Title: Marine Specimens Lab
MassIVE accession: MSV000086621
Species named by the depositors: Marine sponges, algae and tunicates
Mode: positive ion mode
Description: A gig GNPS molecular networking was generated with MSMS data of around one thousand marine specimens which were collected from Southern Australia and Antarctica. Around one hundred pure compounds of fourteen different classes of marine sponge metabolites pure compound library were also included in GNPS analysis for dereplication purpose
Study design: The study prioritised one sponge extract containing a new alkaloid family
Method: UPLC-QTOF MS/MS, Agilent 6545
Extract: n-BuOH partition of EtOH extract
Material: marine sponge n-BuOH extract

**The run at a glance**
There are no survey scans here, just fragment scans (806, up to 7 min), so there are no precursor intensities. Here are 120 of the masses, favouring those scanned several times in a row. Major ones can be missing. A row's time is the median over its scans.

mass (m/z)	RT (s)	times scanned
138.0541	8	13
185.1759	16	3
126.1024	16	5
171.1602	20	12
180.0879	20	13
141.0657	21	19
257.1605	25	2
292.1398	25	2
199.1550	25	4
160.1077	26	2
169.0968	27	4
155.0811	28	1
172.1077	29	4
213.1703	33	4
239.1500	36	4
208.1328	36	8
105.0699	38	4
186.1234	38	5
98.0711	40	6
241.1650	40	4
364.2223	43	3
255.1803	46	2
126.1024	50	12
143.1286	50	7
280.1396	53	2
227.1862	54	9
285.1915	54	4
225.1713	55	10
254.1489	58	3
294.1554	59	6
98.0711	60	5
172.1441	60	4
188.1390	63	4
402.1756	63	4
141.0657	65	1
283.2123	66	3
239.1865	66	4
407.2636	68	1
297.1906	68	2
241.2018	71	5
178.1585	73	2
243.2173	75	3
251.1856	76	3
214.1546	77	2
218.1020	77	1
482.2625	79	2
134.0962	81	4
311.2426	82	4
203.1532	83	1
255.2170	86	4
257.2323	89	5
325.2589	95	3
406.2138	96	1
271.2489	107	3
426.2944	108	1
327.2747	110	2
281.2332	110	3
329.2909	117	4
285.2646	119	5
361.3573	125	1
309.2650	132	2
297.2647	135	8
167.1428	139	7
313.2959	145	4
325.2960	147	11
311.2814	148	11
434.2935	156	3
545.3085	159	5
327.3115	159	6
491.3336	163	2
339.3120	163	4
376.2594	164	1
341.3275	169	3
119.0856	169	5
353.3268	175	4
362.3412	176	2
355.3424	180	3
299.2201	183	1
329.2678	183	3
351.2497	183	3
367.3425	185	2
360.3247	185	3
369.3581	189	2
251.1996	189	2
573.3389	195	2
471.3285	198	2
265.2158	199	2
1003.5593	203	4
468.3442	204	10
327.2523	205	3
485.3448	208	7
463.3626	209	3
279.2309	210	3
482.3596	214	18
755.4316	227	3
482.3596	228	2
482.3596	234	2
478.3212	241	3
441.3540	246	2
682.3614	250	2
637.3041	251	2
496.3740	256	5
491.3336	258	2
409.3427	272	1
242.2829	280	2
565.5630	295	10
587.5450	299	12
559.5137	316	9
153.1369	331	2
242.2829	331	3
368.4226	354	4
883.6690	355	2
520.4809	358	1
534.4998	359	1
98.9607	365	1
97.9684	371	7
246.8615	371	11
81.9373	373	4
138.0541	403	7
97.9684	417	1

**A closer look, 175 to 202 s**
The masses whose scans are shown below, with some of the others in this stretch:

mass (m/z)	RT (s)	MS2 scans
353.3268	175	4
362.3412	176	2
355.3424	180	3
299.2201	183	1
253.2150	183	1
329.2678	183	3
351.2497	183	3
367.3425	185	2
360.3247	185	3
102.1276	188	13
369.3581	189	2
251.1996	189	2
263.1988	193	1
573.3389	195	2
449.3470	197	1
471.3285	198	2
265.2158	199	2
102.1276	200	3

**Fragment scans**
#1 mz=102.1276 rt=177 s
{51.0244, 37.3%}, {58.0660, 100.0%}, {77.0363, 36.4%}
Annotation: Ion C6H16N+, likely [M+H]+ of C6H15N; structure open. A better scan would help confirm this. Confidence 0.91.
Ranked candidates for C6H15N [M+H]+: 33% Triethylamine, CCN(CC)CC | 9% Dipropylamine, CCCNCCC | 9% 1,3-Dimethylbutylamine, CC(C)CC(C)N | 8% N,N-dimethylbutylamine, CCCCN(C)C | 41% something else

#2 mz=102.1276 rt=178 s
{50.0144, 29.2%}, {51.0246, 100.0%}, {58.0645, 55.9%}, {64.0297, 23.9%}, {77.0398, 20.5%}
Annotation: Composition C6H16N+; not identified further. A better scan would help confirm this. Much of the strong signal is not assigned to this ion.

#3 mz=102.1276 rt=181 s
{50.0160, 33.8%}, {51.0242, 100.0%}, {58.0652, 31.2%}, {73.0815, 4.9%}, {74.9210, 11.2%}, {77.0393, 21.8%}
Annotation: Ion C6H16N+, likely [M+H]+ of C6H15N; structure open.

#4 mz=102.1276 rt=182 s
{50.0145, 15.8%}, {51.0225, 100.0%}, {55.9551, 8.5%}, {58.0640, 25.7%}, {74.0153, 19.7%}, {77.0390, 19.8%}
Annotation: Ion C6H16N+, likely [M+H]+ of C6H15N; structure open.

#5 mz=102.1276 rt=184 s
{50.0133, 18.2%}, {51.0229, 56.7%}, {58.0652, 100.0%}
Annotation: [M+H]+ of C6H15N, probably Triethylamine, CCN(CC)CC. Confidence 0.76.
Ranked candidates for C6H15N [M+H]+: 76% Triethylamine, CCN(CC)CC | 24% something else

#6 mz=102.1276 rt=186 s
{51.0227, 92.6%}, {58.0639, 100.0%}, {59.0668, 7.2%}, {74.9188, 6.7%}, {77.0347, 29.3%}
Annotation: Ion C6H16N+, likely [M+H]+ of C6H15N; structure open.

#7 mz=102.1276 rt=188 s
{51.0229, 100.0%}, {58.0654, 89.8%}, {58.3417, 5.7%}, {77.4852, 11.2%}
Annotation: Ion C6H16N+, likely [M+H]+ of C6H15N; structure open.

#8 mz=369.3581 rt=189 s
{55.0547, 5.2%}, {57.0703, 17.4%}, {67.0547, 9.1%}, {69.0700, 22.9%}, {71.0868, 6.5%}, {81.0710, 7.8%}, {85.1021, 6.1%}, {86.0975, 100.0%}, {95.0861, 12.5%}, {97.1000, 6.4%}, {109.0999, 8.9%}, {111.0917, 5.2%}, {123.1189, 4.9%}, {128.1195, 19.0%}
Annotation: Small ions: 95.0861 C7H11+, 86.0975 C5H12N+, 69.0700 C5H9+, 67.0547 C5H7+, 57.0703 C4H9+. Possible markers: 86.0975 (leucine or isoleucine immonium). Formula candidates: C21H45N4O+, score 0.13.

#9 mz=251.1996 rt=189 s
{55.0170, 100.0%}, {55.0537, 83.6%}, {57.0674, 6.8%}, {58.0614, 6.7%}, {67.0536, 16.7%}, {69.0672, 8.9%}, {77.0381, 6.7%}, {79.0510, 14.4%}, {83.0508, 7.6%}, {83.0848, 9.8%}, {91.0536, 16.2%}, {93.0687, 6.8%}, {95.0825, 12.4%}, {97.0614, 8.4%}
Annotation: Composition C16H27O2+; not identified further. Confidence 1.00.

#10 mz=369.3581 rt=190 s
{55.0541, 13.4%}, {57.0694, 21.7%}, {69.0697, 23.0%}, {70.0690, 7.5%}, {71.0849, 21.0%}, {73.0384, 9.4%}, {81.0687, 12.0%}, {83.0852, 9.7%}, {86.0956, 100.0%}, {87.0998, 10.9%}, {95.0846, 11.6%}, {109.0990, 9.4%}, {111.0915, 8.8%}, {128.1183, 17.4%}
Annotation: Small ions: 86.0956 C5H12N+, 71.0849 C5H11+, 69.0697 C5H9+, 57.0694 C4H9+, 55.0541 C4H7+. Possible markers: 86.0956 (leucine or isoleucine immonium). Formula candidates: C21H45N4O+, score 0.14.

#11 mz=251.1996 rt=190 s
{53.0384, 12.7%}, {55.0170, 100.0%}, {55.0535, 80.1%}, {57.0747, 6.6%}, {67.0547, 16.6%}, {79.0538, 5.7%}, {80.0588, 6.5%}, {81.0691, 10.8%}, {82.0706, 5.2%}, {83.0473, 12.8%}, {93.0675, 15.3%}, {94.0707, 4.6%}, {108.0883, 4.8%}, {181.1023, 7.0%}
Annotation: Best ion formula, uncertain: C16H27O2+. Confidence 0.61.

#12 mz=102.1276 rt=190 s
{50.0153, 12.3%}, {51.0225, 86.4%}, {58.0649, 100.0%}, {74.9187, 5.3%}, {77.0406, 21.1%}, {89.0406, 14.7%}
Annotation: Ion C6H16N+, likely [M+H]+ of C6H15N; structure open.

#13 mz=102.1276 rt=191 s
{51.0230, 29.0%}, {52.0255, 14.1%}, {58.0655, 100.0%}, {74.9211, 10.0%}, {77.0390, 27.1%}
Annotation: Ion C6H16N+, likely [M+H]+ of C6H15N; structure open. Confidence 0.84.
Ranked candidates: 41% Triethylamine, CCN(CC)CC as [M+H]+ | 6% trimethyl(propyl)azanium, CCC[N+](C)(C)C as [M]+ | 5% N,N-dimethylbutylamine, CCCCN(C)C as [M+H]+ | 3% hexylamine, CCCCCCN as [M+H]+ | 45% something else

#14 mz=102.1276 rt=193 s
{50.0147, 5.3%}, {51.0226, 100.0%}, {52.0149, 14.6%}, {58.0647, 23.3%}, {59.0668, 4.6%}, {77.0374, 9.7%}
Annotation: Ion C6H16N+, likely [M+H]+ of C6H15N; structure open.

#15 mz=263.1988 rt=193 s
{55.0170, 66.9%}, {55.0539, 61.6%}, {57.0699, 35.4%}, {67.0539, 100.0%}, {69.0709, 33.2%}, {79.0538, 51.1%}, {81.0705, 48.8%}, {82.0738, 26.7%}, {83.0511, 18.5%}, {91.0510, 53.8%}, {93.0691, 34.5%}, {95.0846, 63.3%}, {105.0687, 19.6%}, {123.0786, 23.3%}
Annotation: Composition C17H27O2+; not identified further. Confidence 0.97.

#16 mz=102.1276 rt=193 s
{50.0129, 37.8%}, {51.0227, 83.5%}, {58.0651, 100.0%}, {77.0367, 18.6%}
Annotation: Ion C6H16N+, likely [M+H]+ of C6H15N; structure open.

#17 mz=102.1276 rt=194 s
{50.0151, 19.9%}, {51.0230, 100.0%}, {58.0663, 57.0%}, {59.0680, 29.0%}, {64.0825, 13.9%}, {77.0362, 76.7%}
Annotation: Ion C6H16N+, likely [M+H]+ of C6H15N; structure open.

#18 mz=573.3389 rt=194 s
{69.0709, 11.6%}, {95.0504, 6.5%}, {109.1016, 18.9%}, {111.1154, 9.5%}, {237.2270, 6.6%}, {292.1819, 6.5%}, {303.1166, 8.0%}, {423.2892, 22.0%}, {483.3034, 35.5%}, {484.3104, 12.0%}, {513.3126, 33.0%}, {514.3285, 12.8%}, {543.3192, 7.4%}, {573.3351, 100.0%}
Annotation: Best ion formula, uncertain: C31H50NaO8+. Confidence 0.63.

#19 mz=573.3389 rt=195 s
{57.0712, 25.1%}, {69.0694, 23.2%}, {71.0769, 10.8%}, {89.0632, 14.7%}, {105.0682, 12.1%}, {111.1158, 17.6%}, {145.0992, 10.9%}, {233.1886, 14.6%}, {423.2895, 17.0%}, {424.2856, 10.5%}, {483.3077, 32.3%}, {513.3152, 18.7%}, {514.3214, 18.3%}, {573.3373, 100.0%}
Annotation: Neutral losses: C2H4O2 to 513.3152. Small ions: 111.1158 C8H15+, 69.0694 C5H9+, 57.0712 C4H9+.

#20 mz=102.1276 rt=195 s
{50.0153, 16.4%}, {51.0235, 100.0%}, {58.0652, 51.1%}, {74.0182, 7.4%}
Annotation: Ion C6H16N+, likely [M+H]+ of C6H15N; structure open.

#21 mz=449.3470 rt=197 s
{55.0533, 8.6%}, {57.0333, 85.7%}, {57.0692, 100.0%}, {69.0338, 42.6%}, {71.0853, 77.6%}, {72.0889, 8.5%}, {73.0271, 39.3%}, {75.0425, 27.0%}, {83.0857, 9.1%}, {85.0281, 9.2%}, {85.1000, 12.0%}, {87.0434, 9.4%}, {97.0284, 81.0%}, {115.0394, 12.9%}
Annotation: Small ions: 75.0425 C3H7O2+, 73.0271 C3H5O2+, 71.0853 C5H11+, 57.0692 C4H9+, 57.0333 C3H5O+. Formula candidates: C24H49O7+, score 0.64; C25H45N4O3+, score 0.13. Top candidate: [M+H]+ of C24H48O7.

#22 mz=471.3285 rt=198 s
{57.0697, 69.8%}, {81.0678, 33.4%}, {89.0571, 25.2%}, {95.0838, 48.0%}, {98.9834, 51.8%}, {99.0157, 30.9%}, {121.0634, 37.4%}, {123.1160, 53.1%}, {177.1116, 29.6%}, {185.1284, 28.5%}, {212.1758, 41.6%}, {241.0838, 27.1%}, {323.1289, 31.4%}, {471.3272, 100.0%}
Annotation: Small ions: 57.0697 C4H9+.

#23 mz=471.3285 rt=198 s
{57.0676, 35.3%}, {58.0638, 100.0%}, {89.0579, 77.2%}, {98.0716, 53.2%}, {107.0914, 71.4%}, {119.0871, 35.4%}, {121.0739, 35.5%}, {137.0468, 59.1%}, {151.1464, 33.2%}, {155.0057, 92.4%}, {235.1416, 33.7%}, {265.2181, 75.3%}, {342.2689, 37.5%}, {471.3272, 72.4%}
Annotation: Small ions: 58.0638 C3H8N+.

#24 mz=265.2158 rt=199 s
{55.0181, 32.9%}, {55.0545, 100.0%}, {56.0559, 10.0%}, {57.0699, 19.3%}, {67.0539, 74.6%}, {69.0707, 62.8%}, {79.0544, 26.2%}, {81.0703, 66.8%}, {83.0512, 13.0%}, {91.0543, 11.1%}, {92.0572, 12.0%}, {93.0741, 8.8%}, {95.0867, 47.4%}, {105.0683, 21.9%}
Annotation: Composition C17H29O2+; not identified further. Confidence 1.00.

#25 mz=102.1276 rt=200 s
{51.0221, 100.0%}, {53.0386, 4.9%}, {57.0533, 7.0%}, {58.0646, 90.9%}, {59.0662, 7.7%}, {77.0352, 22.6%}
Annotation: Ion C6H16N+, likely [M+H]+ of C6H15N; structure open.

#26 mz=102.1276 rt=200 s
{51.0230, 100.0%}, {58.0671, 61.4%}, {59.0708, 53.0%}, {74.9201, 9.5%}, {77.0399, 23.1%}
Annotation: Composition C6H16N+; not identified further. A better scan would help confirm this. Much of the strong signal is not assigned to this ion.

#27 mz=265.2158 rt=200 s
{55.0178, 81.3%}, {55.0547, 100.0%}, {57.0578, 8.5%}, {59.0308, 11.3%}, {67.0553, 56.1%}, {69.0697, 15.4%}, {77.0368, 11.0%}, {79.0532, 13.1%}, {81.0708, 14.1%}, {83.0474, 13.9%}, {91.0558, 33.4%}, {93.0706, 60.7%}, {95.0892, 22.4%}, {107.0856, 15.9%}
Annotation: Composition C17H29O2+; not identified further. Confidence 1.00.

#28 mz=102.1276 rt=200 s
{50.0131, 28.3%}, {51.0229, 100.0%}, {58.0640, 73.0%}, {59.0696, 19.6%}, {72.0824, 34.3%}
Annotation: Ion C6H16N+, likely [M+H]+ of C6H15N; structure open.

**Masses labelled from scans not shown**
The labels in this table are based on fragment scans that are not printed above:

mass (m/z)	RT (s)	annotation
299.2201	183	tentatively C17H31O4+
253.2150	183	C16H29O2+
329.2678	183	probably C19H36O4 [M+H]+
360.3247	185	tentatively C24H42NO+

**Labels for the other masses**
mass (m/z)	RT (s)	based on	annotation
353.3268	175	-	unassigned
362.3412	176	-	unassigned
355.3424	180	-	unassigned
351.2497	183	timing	probably [M+Na]+ of the molecule that gives 329.2678 (C19H36O4)
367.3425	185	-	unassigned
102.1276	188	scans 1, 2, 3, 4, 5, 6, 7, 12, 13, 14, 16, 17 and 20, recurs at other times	likely Triethylamine, C6H15N [M+H]+, usually a lab contaminant (perhaps background, or a peak's tail)
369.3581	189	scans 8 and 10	unassigned
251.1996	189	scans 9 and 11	C16H27O2+
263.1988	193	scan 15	C17H27O2+
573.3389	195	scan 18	tentatively C31H50NaO8+
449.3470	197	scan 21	unassigned
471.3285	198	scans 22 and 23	unassigned
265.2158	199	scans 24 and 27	C17H29O2+
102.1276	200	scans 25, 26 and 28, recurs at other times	probably C6H15N [M+H]+ (perhaps background, or a peak's tail)

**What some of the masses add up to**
- At 183 s, 2 masses probably come from one molecule, C19H36O4: 329.2678 [M+H]+ and 351.2497 [M+Na]+.